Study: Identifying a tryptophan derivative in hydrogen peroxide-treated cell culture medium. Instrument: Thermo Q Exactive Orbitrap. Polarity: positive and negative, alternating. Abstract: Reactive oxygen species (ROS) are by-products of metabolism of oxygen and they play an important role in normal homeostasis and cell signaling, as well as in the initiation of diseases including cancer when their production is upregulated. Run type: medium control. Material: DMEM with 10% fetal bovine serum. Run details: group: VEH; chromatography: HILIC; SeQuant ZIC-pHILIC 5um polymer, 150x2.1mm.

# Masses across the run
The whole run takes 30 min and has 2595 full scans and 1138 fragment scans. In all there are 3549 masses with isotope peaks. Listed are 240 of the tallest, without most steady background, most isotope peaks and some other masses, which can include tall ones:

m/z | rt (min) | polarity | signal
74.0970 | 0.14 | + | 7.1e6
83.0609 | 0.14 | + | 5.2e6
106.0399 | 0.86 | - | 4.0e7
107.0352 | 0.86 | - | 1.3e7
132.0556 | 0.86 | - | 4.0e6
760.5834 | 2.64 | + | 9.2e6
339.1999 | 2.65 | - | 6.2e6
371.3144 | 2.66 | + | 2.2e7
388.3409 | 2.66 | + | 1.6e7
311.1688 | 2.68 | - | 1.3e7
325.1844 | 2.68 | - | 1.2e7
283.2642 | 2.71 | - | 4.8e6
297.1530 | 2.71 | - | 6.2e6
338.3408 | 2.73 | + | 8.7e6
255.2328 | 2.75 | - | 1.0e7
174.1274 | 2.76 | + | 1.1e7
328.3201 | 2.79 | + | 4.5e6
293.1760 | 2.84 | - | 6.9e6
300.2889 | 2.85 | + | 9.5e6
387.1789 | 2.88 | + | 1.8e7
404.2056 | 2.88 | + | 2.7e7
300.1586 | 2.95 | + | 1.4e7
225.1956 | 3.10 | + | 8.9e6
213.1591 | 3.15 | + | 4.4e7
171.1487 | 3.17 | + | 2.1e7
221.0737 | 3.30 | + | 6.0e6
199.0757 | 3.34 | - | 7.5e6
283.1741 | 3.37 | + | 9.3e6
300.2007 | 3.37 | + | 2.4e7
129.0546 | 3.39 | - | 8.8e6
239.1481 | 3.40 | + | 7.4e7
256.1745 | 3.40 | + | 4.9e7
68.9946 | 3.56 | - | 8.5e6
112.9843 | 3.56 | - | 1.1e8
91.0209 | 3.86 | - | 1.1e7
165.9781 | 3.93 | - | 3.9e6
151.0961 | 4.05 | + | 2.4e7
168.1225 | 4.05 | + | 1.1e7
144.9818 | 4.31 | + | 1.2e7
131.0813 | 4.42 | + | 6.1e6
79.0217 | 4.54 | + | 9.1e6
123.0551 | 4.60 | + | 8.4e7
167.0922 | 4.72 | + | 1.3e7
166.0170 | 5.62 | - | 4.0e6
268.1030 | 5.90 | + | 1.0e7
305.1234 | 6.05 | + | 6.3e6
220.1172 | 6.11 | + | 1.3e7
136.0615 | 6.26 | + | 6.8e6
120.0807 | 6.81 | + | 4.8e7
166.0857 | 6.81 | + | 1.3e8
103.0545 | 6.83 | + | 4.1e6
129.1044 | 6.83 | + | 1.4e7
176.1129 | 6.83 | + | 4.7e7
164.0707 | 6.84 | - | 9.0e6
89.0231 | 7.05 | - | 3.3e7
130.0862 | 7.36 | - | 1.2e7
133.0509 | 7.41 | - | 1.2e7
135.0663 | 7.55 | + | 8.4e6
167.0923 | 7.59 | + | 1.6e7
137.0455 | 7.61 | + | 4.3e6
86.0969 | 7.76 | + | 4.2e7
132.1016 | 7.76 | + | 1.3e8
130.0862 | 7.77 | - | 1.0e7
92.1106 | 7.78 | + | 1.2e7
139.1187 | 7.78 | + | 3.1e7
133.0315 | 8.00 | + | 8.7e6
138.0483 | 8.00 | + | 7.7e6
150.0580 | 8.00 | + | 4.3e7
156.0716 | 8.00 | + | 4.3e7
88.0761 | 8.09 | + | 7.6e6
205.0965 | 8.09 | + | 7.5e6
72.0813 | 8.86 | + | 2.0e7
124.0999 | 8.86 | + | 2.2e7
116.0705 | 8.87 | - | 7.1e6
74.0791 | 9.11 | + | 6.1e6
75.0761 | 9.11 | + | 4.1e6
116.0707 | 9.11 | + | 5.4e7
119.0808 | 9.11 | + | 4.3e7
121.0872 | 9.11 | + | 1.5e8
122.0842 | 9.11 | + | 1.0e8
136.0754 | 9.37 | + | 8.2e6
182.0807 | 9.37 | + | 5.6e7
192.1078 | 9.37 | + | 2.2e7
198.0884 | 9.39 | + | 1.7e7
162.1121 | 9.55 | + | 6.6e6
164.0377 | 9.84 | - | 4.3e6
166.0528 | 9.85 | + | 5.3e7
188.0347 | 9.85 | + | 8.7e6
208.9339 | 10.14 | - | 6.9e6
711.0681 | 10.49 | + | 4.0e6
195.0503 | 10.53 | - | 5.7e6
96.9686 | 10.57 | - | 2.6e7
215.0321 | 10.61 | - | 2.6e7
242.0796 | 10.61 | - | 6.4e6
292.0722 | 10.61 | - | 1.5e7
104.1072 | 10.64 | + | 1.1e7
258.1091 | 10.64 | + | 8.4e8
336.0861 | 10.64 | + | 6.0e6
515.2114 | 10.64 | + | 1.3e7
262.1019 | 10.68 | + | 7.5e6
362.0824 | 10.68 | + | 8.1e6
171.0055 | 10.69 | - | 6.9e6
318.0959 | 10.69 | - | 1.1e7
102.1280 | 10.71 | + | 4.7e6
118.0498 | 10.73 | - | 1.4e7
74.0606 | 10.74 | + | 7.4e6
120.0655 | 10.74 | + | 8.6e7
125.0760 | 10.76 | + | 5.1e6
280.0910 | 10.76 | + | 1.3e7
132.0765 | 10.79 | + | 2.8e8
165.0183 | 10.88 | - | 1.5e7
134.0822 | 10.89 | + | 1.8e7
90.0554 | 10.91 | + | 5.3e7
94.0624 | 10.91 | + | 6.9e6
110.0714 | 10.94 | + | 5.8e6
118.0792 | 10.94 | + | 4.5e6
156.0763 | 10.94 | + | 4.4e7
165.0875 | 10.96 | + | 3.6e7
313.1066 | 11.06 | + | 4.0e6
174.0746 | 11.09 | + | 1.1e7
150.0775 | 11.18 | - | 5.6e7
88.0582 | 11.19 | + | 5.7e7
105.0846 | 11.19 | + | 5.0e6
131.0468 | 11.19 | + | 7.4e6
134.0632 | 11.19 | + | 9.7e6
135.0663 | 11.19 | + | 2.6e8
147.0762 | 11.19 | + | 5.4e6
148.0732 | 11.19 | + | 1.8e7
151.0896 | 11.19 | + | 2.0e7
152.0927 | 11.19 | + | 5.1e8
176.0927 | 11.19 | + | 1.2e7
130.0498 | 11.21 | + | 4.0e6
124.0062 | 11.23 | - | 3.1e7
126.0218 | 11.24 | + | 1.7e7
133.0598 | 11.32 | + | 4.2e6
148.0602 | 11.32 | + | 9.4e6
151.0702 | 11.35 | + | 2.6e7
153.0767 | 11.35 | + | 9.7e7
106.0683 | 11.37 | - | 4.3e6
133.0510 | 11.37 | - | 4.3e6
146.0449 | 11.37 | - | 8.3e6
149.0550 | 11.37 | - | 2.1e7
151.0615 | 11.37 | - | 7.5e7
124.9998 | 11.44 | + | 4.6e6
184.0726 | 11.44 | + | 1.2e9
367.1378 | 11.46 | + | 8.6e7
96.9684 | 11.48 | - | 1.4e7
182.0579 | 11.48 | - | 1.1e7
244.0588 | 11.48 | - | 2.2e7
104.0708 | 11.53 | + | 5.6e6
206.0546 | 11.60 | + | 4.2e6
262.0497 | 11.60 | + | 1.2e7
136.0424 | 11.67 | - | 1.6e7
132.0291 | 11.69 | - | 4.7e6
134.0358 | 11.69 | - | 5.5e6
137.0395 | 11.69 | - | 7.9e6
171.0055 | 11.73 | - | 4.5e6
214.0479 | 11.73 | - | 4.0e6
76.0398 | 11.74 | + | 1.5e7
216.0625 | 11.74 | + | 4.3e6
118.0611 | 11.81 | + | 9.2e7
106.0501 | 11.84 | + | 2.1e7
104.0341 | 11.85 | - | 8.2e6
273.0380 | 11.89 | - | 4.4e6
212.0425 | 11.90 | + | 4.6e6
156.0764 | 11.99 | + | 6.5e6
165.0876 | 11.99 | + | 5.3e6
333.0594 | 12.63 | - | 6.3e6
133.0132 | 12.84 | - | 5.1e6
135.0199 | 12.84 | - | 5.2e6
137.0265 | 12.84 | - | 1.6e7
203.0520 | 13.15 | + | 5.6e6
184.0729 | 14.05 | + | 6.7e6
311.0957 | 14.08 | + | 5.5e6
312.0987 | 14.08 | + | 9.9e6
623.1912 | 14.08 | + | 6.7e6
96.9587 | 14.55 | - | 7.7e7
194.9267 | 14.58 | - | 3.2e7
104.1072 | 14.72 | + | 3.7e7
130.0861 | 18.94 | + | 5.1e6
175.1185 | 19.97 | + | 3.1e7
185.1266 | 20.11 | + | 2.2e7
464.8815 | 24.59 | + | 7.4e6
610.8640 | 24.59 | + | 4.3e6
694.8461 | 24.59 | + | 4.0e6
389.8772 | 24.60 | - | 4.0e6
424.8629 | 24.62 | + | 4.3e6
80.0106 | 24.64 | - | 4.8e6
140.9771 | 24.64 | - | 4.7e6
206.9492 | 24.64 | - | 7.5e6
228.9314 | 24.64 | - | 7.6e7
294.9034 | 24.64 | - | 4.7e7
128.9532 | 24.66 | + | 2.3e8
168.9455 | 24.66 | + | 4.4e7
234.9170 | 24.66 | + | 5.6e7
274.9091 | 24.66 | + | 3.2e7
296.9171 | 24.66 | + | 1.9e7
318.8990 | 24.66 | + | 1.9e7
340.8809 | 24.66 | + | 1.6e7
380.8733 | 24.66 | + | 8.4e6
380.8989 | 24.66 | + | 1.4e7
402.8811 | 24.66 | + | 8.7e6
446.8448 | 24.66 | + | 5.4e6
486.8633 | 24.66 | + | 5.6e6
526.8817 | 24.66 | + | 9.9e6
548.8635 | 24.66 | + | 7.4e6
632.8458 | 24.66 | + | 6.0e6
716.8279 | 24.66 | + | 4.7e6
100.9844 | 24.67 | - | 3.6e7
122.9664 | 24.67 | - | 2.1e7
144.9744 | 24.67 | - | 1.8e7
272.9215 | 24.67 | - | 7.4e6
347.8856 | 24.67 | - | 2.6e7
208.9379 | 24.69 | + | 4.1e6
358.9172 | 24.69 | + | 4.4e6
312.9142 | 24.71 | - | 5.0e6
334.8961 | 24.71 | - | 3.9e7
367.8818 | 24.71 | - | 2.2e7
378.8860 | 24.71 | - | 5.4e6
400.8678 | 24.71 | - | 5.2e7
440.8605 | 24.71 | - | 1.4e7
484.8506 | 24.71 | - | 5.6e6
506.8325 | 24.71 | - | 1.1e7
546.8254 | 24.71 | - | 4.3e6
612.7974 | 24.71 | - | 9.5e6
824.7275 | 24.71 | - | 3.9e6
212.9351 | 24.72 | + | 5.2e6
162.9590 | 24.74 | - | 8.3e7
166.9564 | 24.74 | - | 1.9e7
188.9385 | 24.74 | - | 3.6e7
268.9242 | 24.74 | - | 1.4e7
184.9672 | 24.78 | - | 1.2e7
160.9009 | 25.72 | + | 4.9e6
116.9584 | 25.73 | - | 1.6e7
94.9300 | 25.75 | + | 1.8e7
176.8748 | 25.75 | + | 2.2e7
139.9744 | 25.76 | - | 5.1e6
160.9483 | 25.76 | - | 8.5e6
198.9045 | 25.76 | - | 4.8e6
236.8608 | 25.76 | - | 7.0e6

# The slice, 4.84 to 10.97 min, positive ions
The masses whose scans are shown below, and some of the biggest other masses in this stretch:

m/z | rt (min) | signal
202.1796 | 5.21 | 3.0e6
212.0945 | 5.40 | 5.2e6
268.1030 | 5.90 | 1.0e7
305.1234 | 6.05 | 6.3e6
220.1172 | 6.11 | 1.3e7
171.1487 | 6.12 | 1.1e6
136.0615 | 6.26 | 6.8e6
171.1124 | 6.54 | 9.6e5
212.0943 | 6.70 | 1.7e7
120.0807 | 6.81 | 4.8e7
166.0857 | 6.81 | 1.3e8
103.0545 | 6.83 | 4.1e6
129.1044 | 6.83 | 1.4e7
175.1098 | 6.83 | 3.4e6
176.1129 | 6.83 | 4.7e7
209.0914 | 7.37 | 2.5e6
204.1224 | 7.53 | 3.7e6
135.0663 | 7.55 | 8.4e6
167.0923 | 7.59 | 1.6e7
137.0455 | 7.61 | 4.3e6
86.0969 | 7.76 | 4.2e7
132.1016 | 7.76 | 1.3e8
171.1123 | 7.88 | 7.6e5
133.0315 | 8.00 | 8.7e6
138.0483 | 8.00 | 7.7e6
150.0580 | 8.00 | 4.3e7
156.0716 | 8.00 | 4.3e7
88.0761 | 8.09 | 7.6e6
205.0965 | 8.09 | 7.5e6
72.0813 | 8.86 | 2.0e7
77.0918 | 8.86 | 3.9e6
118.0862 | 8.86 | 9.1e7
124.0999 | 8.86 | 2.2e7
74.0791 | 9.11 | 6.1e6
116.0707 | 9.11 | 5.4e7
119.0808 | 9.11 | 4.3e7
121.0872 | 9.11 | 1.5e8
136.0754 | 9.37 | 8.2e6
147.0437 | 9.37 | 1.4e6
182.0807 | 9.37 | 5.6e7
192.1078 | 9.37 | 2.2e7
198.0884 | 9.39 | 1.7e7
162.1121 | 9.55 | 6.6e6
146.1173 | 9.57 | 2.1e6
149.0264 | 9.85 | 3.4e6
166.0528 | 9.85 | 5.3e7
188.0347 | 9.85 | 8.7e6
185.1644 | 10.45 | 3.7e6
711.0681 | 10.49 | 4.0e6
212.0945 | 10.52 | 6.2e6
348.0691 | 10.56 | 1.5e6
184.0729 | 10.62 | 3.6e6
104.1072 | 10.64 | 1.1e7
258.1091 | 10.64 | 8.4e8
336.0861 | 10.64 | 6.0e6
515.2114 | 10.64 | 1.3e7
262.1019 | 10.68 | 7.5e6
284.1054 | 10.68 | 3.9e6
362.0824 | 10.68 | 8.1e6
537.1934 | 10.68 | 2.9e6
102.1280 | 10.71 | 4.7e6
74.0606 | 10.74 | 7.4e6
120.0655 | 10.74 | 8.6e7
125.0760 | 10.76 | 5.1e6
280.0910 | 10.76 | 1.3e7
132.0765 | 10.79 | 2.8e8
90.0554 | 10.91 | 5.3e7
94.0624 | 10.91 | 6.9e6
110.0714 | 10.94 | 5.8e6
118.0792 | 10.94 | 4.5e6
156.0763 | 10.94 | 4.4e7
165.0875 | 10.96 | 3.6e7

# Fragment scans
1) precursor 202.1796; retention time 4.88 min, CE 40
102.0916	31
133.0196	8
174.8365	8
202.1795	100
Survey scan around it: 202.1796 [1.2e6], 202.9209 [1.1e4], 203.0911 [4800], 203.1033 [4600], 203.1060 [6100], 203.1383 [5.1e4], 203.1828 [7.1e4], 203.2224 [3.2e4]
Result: The ion is C11H24NO2+. (p = 0.98).
Peak assignments: 102.0916 C5H12NO+; 202.1795 C11H24NO2+ precursor
Possible structures for C11H23NO2 [M+H]+ (probability): 4-Hydroxy-1-(2-hydroxyethyl)-2,2,6,6-tetramethylpiperidine, CC1(C)CC(O)CC(C)(C)N1CCO (12%); other (88%)

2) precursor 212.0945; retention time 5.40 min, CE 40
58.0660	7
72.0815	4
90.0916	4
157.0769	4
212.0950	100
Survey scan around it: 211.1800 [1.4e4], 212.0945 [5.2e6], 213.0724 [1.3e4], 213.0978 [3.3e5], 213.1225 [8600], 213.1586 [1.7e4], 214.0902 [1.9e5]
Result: Ion formula probably C7H18NO4S+. (p = 0.62). Class: Organic sulfonic acids and derivatives.
Peak assignments: 58.0660 C3H8N+; 72.0815 C4H10N+; 90.0916 C4H12NO+; 212.0950 C7H18NO4S+ precursor
Possible structures for C7H17NO4S [M+H]+ (probability): C[N+](C)(CCO)CCCS(=O)(=O)[O-] (26%); other (74%)

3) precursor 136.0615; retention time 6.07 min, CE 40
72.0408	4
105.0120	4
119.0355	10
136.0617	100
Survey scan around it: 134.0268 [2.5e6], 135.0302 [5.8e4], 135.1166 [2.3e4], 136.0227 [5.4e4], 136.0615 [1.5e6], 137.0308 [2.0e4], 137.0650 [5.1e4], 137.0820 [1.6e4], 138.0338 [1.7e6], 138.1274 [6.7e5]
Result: The ion is C5H6N5+. (p = 1.00).
Peak assignments: 119.0355 C5H3N4+ (loss of NH3); 136.0617 C5H6N5+ precursor

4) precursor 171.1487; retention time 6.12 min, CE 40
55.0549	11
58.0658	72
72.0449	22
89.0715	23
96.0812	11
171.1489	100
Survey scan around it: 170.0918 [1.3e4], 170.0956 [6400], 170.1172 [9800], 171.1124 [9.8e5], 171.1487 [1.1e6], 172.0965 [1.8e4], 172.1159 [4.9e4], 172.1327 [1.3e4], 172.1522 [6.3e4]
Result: The ion is C9H19N2O+. (p = 0.99).
Peak assignments: 55.0549 C4H7+; 58.0658 C3H8N+; 72.0449 C3H6NO+ (loss of C6H13N); 89.0715 C3H9N2O+ (loss of C6H10); 96.0812 C6H10N+ (loss of C3H9NO); 171.1489 C9H19N2O+ precursor

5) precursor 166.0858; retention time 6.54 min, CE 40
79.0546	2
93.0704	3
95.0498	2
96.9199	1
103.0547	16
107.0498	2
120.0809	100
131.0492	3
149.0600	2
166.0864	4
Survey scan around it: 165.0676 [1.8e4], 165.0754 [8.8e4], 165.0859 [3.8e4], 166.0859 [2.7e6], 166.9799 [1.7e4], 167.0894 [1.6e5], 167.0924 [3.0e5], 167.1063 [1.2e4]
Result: Phenylalanine, C9H11NO2, [M+H]+, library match (level 2). SMILES NC(Cc1ccccc1)C(=O)O. Class: Carboxylic acids and derivatives.
Peak assignments: 79.0546 C6H7+ (loss of C3H5NO2); 93.0704 C7H9+ (loss of C2H3NO2); 95.0498 C6H7O+ (loss of C3H5NO); 103.0547 C8H7+ (loss of CH5NO2); 107.0498 C7H7O+ (loss of C2H5NO); 120.0809 C8H10N+ (loss of CH2O2); 131.0492 C9H7O+ (loss of H2O + NH3); 149.0600 C9H9O2+ (loss of NH3); 166.0864 C9H12NO2+ precursor

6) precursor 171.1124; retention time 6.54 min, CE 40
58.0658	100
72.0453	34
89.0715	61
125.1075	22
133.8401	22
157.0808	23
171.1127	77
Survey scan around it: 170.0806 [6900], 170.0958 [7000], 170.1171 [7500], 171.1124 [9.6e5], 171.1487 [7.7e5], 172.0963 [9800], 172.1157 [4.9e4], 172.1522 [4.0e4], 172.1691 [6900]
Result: Ion C8H15N2O2+, likely [M+H]+ of C8H14N2O2; structure open. (p = 0.75).
Peak assignments: 58.0658 C3H8N+; 72.0453 C3H6NO+ (loss of C5H9NO); 89.0715 C3H9N2O+ (loss of C5H6O); 125.1075 C7H13N2+ (loss of CH2O2); 171.1127 C8H15N2O2+ precursor

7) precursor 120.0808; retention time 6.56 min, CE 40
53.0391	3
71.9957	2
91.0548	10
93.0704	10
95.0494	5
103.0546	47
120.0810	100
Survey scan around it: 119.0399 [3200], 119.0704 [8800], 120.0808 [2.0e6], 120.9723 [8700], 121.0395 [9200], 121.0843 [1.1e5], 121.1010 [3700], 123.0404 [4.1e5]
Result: Appears at about the same time as scan 5, which has this ion among its fragments, so it may be a piece formed before the scan. From this scan alone: The ion is C8H10N+. Possibly formed in the source. (p = 1.00).
Peak assignments: 53.0391 C4H5+ (loss of C4H5N); 91.0548 C7H7+ (loss of CH3N); 93.0704 C7H9+ (loss of HCN); 103.0546 C8H7+ (loss of NH3); 120.0810 C8H10N+ precursor

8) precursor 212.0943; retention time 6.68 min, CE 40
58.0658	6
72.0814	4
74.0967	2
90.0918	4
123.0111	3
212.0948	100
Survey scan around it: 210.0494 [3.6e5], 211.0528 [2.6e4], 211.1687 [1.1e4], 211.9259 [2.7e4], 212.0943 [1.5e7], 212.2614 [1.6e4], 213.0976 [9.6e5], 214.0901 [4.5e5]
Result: The ion is C7H18NO4S+. (p = 0.96). Class: Organic sulfonic acids and derivatives.
Peak assignments: 58.0658 C3H8N+; 72.0814 C4H10N+; 74.0967 C4H12N+; 90.0918 C4H12NO+; 123.0111 C3H7O3S+ (loss of C4H11NO); 212.0948 C7H18NO4S+ precursor

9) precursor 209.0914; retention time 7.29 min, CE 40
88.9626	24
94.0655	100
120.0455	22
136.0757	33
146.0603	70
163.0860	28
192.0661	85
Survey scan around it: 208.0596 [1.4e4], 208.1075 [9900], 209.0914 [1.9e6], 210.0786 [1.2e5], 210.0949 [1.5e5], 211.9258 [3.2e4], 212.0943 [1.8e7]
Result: Kynurenine, C10H12N2O3, [M+H]+, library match (level 2). SMILES Nc1ccccc1C(=O)CC(N)C(=O)O. Belongs to Organooxygen compounds.
Peak assignments: 94.0655 C6H8N+ (*c1ccccc1N); 120.0455 C7H6NO+ (*C(=O)c1ccccc1N); 136.0757 C8H10NO+ (*CC(=O)c1ccccc1N); 146.0603 C9H8NO+ (loss of CH5NO2); 192.0661 C10H10NO3+ (loss of NH3)

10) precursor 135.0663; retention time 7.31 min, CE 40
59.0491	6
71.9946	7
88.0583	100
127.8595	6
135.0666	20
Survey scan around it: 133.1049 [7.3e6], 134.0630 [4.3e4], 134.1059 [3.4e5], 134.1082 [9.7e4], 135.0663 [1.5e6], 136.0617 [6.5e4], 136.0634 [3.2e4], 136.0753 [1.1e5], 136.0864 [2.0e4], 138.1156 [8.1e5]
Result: Ion formula probably C6H7N4+. Much of the strong signal is not assigned to this ion.

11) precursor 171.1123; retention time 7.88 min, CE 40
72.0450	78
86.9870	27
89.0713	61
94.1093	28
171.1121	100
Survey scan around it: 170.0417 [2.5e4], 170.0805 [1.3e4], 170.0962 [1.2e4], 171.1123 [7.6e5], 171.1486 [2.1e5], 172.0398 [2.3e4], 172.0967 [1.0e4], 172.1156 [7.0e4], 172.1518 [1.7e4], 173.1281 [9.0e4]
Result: The ion is C8H15N2O2+. (p = 0.99).
Peak assignments: 72.0450 C3H6NO+ (loss of C5H9NO); 89.0713 C3H9N2O+ (loss of C5H6O); 171.1121 C8H15N2O2+ precursor

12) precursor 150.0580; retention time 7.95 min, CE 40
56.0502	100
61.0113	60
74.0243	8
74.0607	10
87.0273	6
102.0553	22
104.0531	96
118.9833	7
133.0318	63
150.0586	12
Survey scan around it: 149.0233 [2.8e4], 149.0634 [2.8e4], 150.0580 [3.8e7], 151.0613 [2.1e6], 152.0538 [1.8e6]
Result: Methionine, C5H11NO2S, [M+H]+, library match (level 2). SMILES C(=O)(O)C(N)CCSC. Compound class: Carboxylic acids and derivatives.
Peak assignments: 56.0502 C3H6N+ (loss of C2H6O2S); 61.0113 C2H5S+ (loss of C3H7NO2); 74.0243 C2H4NO2+ (loss of C3H8S); 74.0607 C3H8NO+ (loss of C2H4OS); 87.0273 C4H7S+ (loss of CH5NO2); 102.0553 C4H8NO2+ (loss of CH4S); 104.0531 C4H10NS+ (loss of CH2O2); 133.0318 C5H9O2S+ (loss of NH3); 150.0586 C5H12NO2S+ precursor

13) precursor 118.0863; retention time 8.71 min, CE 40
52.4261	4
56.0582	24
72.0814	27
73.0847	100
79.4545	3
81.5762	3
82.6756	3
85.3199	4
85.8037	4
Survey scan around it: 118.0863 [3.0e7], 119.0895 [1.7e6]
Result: The ion is C5H12NO2+. Much of the strong signal is not assigned to this ion.

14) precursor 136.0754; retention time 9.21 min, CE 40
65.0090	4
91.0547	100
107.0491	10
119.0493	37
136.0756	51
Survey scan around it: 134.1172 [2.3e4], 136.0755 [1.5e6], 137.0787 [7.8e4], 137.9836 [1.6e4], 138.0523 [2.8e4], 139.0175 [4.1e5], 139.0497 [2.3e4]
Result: The ion is C8H10NO+. (p = 1.00).
Peak assignments: 91.0547 C7H7+ (loss of CH3NO); 107.0491 C7H7O+ (loss of CH3N); 119.0493 C8H7O+ (loss of NH3); 136.0756 C8H10NO+ precursor

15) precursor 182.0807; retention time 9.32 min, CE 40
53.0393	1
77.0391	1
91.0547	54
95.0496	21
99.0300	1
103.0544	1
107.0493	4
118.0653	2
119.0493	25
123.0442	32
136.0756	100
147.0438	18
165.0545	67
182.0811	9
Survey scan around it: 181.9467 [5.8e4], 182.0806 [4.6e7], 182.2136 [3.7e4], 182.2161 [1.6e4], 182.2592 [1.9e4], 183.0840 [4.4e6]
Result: Putatively Tyrosine (C9H11NO3, [M+H]+): NC(Cc1ccc(O)cc1)C(=O)O. Belongs to Organic acids and derivatives > Carboxylic acids and derivatives.
Peak assignments: 53.0393 C4H5+; 91.0547 C7H7+ (loss of C2H5NO3); 95.0496 C6H7O+ (loss of C3H5NO2); 103.0544 C8H7+ (loss of CH5NO3); 107.0493 C7H7O+ (loss of C2H5NO2); 118.0653 C8H8N+ (loss of CH2O2 + H2O); 119.0493 C8H7O+ (loss of CH5NO2); 123.0442 C7H7O2+ (loss of C2H5NO); 136.0756 C8H10NO+ (loss of CH2O2); 147.0438 C9H7O2+ (loss of H2O + NH3); 165.0545 C9H9O3+ (loss of NH3); 182.0811 C9H12NO3+ precursor

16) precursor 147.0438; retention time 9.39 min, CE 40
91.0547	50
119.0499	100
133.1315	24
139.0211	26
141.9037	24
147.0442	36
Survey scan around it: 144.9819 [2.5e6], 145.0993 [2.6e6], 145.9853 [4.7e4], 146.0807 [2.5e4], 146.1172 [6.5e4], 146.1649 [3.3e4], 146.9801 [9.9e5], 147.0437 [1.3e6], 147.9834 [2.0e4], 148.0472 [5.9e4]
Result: Elutes with scan 15, which has this ion among its fragments, so it may be a piece broken off in the ion source. From this scan alone: The ion is C9H7O2+. (p = 0.94).
Peak assignments: 91.0547 C7H7+ (loss of C2O2); 119.0499 C8H7O+ (loss of CO); 147.0442 C9H7O2+ precursor

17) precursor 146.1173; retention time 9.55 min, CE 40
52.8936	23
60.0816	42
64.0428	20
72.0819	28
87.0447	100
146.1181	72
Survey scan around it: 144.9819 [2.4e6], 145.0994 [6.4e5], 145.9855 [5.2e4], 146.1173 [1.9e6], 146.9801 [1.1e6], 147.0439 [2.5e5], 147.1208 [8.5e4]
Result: The ion is C7H16NO2+. (p = 1.00).
Peak assignments: 60.0816 C3H10N+ (loss of C4H6O2); 72.0819 C4H10N+ (loss of C3H6O2); 87.0447 C4H7O2+ (loss of C3H9N); 146.1181 C7H16NO2+ precursor

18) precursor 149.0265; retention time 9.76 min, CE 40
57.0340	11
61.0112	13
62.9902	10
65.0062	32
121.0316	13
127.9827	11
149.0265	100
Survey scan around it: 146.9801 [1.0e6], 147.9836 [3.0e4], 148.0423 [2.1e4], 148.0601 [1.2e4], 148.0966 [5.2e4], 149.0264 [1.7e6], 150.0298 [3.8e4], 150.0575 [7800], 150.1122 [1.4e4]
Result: The ion is C5H9O3S+. (p = 0.99).
Peak assignments: 57.0340 C3H5O+ (loss of C2H4O2S); 61.0112 C2H5S+ (loss of C3H4O3); 62.9902 CH3OS+ (loss of C4H6O2); 65.0062 CH5OS+ (loss of C4H4O2); 121.0316 C4H9O2S+ (loss of CO); 149.0265 C5H9O3S+ precursor

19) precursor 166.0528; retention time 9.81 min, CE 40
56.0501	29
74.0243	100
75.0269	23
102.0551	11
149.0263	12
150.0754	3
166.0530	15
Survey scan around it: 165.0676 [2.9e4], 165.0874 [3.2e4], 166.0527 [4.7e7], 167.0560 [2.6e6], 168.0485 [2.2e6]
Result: [M+H]+, C5H11NO3S, CS(=O)CCC(N)C(=O)O, Methionine sulfoxide [level 2]. (Carboxylic acids and derivatives).
Peak assignments: 56.0501 C3H6N+; 74.0243 C2H4NO2+ (loss of C3H8OS); 102.0551 C4H8NO2+ (*CCC(N)C(=O)O); 149.0263 C5H9O3S+ (loss of NH3); 166.0530 C5H12NO3S+ precursor

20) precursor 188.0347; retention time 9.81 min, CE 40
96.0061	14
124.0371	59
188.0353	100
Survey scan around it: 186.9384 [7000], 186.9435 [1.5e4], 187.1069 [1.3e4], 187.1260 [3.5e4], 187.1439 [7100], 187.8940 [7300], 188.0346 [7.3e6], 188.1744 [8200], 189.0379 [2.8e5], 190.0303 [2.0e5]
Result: Comes out with scan 19, and together they fit one molecule, C5H11NO3S, as [M+H]+ there and [M+Na]+ here. Best structure, with high confidence: Methionine sulfoxide, C[S+]([O-])CCC(N)C(=O)O (C5H11NO3S, [M+Na]+). (p = 0.93). Class: Carboxylic acids and derivatives.
Peak assignments: 96.0061 C2H3NNaO2+ (loss of C3H8OS); 124.0371 C4H7NNaO2+ (loss of CH4OS); 188.0353 C5H11NNaO3S+ precursor
Possible structures for C5H11NO3S [M+Na]+ (probability): Methionine sulfoxide, C[S+]([O-])CCC(N)C(=O)O (93%); other (7%)

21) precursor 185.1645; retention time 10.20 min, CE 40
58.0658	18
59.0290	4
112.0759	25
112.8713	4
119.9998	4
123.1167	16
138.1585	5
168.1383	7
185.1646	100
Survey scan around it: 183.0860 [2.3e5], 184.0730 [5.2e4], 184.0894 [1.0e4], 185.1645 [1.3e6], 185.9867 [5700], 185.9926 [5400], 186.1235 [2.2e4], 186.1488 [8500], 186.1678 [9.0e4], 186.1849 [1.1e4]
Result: The ion is C10H21N2O+. (p = 1.00).
Peak assignments: 58.0658 C3H8N+; 112.0759 C6H10NO+ (loss of C4H11N); 123.1167 C9H15+ (loss of CH6N2O); 168.1383 C10H18NO+ (loss of NH3); 185.1646 C10H21N2O+ precursor

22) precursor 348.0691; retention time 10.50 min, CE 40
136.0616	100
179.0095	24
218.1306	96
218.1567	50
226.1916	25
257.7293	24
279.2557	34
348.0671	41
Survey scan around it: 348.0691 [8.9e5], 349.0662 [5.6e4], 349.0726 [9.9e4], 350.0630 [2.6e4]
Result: Ion formula probably C10H15N5O7P+. Much of the strong signal is not assigned to this ion.

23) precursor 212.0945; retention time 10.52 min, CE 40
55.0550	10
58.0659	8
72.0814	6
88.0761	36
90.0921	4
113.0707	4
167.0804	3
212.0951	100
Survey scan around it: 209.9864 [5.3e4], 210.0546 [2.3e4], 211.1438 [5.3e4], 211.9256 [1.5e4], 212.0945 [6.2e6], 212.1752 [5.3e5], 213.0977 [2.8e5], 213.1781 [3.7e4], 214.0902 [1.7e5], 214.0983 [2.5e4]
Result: Precursor ion composition C7H18NO4S+; no structure assigned.
Peak assignments: 55.0550 C4H7+; 58.0659 C3H8N+; 72.0814 C4H10N+; 88.0761 C4H10NO+; 90.0921 C4H12NO+; 212.0951 C7H18NO4S+ precursor

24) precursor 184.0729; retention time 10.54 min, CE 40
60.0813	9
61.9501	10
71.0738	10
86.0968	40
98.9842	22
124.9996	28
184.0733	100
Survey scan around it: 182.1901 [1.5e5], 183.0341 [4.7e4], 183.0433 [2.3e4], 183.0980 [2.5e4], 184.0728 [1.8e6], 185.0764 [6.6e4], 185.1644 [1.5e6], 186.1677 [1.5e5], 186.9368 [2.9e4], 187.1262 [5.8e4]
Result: The ion is C5H15NO4P+. (p = 1.00).
Peak assignments: 60.0813 C3H10N+; 86.0968 C5H12N+ (loss of H3PO4); 98.9842 H4O4P+ (loss of C5H11N); 124.9996 C2H6O4P+ (loss of C3H9N); 184.0733 C5H15NO4P+ precursor

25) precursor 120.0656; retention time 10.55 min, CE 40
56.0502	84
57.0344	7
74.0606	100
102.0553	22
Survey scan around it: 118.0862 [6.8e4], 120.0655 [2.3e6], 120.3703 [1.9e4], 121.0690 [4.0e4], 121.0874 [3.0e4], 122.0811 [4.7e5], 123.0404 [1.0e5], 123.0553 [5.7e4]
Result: Ion C4H10NO3+, likely [M+H]+ of C4H9NO3; structure open. (p = 1.00). Class: Carboxylic acids and derivatives.
Peak assignments: 56.0502 C3H6N+ (loss of CH2O2 + H2O); 57.0344 C3H5O+ (loss of CH5NO2); 74.0606 C3H8NO+ (loss of CH2O2); 102.0553 C4H8NO2+ (loss of H2O)
Possible structures for C4H9NO3 [M+H]+ (probability): threonine, CC(O)C(N)C(=O)O (16%); other (84%)

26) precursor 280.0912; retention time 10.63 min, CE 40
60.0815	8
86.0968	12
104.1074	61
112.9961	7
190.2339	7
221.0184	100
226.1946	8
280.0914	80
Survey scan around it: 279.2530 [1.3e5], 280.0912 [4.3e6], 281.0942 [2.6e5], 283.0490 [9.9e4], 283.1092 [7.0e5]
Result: Best structure, with high confidence: Glycero-3-phosphocholine, C[N+](C)(C)CCOP(=O)([O-])OCC(O)CO (C8H20NO6P, [M+Na]+). (p = 0.97). Class: Glycerophospholipids.
Peak assignments: 60.0815 C3H10N+ protonated trimethylamine; 86.0968 C5H12N+; 104.1074 C5H14NO+ choline; 221.0184 C5H11NaO6P+ (*CCOP(=O)([O-])OCC(O)CO); 280.0914 C8H20NNaO6P+ precursor
Possible structures for C8H20NO6P [M+Na]+ (probability): Glycero-3-phosphocholine, C[N+](C)(C)CCOP(=O)([O-])OCC(O)CO (97%); other (3%)

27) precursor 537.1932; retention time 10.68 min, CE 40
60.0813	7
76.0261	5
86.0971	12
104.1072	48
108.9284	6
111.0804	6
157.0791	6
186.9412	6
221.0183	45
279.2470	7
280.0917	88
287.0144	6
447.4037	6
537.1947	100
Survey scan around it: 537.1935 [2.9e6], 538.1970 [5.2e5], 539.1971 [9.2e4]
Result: The ion is C16H40N2NaO12P2+. (p = 0.97). Class: Glycerophospholipids.
Peak assignments: 60.0813 C3H10N+; 86.0971 C5H12N+; 104.1072 C5H14NO+; 111.0804 C7H11O+; 537.1947 C16H40N2NaO12P2+ precursor

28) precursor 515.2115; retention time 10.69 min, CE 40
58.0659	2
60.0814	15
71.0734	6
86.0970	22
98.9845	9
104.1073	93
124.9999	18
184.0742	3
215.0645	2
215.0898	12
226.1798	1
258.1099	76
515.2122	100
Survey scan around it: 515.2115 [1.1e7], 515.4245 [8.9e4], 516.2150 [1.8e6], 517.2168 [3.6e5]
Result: The ion is C16H41N2O12P2+. (p = 0.96). Class: Glycerophospholipids.
Peak assignments: 60.0814 C3H10N+; 86.0970 C5H12N+; 98.9845 H4O4P+; 104.1073 C5H14NO+; 124.9999 C2H6O4P+; 258.1099 C12H18O6+•; 515.2122 C16H41N2O12P2+ precursor

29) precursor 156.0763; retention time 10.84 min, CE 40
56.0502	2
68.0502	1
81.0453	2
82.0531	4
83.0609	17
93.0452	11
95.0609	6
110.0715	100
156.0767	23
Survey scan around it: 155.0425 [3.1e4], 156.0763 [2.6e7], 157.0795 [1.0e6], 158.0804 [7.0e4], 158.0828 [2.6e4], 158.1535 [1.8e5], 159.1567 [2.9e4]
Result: histidine, C6H9N3O2, [M+H]+, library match (level 2). SMILES NC(Cc1cnc[nH]1)C(=O)O. Belongs to Organic acids and derivatives > Carboxylic acids and derivatives.
Peak assignments: 56.0502 C3H6N+; 68.0502 C4H6N+ (loss of C2H4N2O2); 81.0453 C4H5N2+ (*Cc1cnc[nH]1); 83.0609 C4H7N2+ (*Cc1cnc[nH]1); 93.0452 C5H5N2+ (loss of CH5NO2); 95.0609 C5H7N2+ (loss of CH3NO2); 110.0715 C5H8N3+ histidine immonium; 156.0767 C6H10N3O2+ precursor

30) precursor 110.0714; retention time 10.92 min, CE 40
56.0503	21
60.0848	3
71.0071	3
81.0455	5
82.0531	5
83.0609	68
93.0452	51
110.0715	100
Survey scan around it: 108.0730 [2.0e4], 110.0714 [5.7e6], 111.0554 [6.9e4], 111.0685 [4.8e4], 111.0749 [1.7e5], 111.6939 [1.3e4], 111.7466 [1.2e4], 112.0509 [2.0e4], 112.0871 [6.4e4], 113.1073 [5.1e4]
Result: Comes out with scan 29, which has this ion among its fragments, so it may be a piece broken off in the ion source. From this scan alone: Ion C5H8N3+, likely [M+H]+ of C5H7N3; structure open. (p = 0.91).
Peak assignments: 56.0503 C3H6N+ (loss of C2H2N2); 81.0455 C4H5N2+ (loss of CH3N); 83.0609 C4H7N2+ (loss of HCN); 93.0452 C5H5N2+ (loss of NH3); 110.0715 C5H8N3+ precursor
Possible structures for C5H7N3 [M+H]+ (probability): 2-(1H-imidazol-5-yl)ethenamine, NC=Cc1cnc[nH]1 (6%); 3,4-diaminopyridine, N=c1cc[nH]cc1N (4%); other (90%)

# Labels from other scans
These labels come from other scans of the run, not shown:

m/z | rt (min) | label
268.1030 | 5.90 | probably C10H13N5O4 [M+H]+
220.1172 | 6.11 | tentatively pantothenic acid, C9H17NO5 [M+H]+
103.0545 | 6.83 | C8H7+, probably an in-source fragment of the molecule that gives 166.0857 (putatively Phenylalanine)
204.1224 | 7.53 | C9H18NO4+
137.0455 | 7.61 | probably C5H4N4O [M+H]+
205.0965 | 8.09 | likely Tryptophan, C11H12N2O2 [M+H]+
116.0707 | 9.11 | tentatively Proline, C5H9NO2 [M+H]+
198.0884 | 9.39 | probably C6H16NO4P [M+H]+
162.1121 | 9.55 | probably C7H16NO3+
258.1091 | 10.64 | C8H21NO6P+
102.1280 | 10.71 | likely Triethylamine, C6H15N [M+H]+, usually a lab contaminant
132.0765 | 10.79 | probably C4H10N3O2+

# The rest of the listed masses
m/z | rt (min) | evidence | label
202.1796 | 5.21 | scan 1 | C11H24NO2+
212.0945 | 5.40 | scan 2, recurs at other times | tentatively C7H18NO4S+ (perhaps background, or a peak's tail)
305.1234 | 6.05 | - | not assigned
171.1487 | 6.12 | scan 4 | C9H19N2O+
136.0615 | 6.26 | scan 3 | C5H6N5+
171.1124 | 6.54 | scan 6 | probably C8H14N2O2 [M+H]+
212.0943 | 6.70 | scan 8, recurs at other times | C7H18NO4S+ (perhaps background, or a peak's tail)
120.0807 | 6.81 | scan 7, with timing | C8H10N+, probably an in-source fragment of the molecule that gives 166.0857 (putatively Phenylalanine)
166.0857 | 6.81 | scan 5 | putatively Phenylalanine, C9H11NO2 [M+H]+
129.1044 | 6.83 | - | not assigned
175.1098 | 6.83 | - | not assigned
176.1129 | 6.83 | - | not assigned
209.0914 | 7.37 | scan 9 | putatively Kynurenine, C10H12N2O3 [M+H]+
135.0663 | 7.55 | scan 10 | tentatively C6H7N4+ (the spectrum may be mixed)
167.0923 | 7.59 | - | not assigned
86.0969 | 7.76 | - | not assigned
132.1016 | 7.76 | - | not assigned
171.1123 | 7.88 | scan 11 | C8H15N2O2+
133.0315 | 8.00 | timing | probably [M+H-NH3]+ of the molecule that gives 150.0580 (putatively Methionine)
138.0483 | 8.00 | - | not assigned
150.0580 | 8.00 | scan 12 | putatively Methionine, C5H11NO2S [M+H]+
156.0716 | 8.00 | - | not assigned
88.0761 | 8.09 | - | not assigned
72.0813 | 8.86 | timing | probably an in-source fragment of the molecule that gives 118.0862 (C5H12NO2+)
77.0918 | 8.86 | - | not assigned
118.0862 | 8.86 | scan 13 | probably C5H12NO2+ (the spectrum may be mixed)
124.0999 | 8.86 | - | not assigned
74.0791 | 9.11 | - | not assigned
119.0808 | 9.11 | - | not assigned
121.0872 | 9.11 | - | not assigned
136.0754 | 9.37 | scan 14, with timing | C8H10NO+, probably an in-source fragment of the molecule that gives 182.0807 (putatively Tyrosine)
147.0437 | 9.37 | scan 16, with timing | C9H7O2+, probably an in-source fragment of the molecule that gives 182.0807 (putatively Tyrosine)
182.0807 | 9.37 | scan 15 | putatively Tyrosine, C9H11NO3 [M+H]+
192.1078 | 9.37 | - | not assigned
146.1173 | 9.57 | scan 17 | C7H16NO2+
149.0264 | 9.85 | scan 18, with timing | probably [M+H-NH3]+ of the molecule that gives 166.0528 (putatively Methionine sulfoxide)
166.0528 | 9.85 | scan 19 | putatively Methionine sulfoxide, C5H11NO3S [M+H]+
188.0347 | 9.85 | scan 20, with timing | probably [M+Na]+ of the molecule that gives 166.0528 (putatively Methionine sulfoxide)
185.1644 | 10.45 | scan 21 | C10H21N2O+
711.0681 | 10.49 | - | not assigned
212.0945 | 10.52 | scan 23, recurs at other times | C7H18NO4S+ (perhaps background, or a peak's tail)
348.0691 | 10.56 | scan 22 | tentatively C10H15N5O7P+ (the spectrum may be mixed)
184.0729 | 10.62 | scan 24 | C5H15NO4P+
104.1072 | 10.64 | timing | probably an in-source fragment of the molecule that gives 515.2114 (C16H41N2O12P2+)
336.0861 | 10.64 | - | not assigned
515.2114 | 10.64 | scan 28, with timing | probably [2M+H]+ of the molecule that gives 258.1091 (C8H20NO6P)
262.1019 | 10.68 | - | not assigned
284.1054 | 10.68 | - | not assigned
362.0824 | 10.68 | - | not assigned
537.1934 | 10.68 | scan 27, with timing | probably [2M+Na]+ of the molecule that gives 258.1091 (C8H20NO6P)
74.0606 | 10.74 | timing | probably an in-source fragment of the molecule that gives 120.0655 (C4H9NO3)
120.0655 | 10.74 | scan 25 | probably C4H9NO3 [M+H]+
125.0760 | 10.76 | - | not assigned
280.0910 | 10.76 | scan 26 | Glycero-3-phosphocholine, C8H20NO6P [M+Na]+
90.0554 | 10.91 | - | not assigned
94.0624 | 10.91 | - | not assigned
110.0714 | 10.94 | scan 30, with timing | C5H8N3+, probably an in-source fragment of the molecule that gives 156.0763 (putatively histidine)
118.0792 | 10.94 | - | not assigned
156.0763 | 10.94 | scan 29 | putatively histidine, C6H9N3O2 [M+H]+
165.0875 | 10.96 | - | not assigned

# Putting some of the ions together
- At 6.81 min, 3 masses probably come from one molecule, putatively Phenylalanine (C9H11NO2): 166.0857 [M+H]+, 103.0545 fragment and 120.0807 fragment.
- At 8.00 min, 2 masses probably come from one molecule, putatively Methionine (C5H11NO2S): 150.0580 [M+H]+ and 133.0315 [M+H-NH3]+.
- At 9.37 min, 3 masses probably come from one molecule, putatively Tyrosine (C9H11NO3): 182.0807 [M+H]+, 136.0754 fragment and 147.0437 fragment.
- At 9.85 min, 3 masses probably come from one molecule, putatively Methionine sulfoxide (C5H11NO3S): 166.0528 [M+H]+, 188.0347 [M+Na]+ and 149.0264 [M+H-NH3]+.
- At 10.64 min, 3 masses probably come from one molecule, C8H20NO6P: 258.1091 [M+H]+, 515.2114 [2M+H]+ and 537.1934 [2M+Na]+.
- At 10.74 min, 2 masses probably come from one molecule, C4H9NO3: 120.0655 [M+H]+ and 74.0606 fragment.
- At 10.94 min, 2 masses probably come from one molecule, putatively histidine (C6H9N3O2): 156.0763 [M+H]+ and 110.0714 fragment.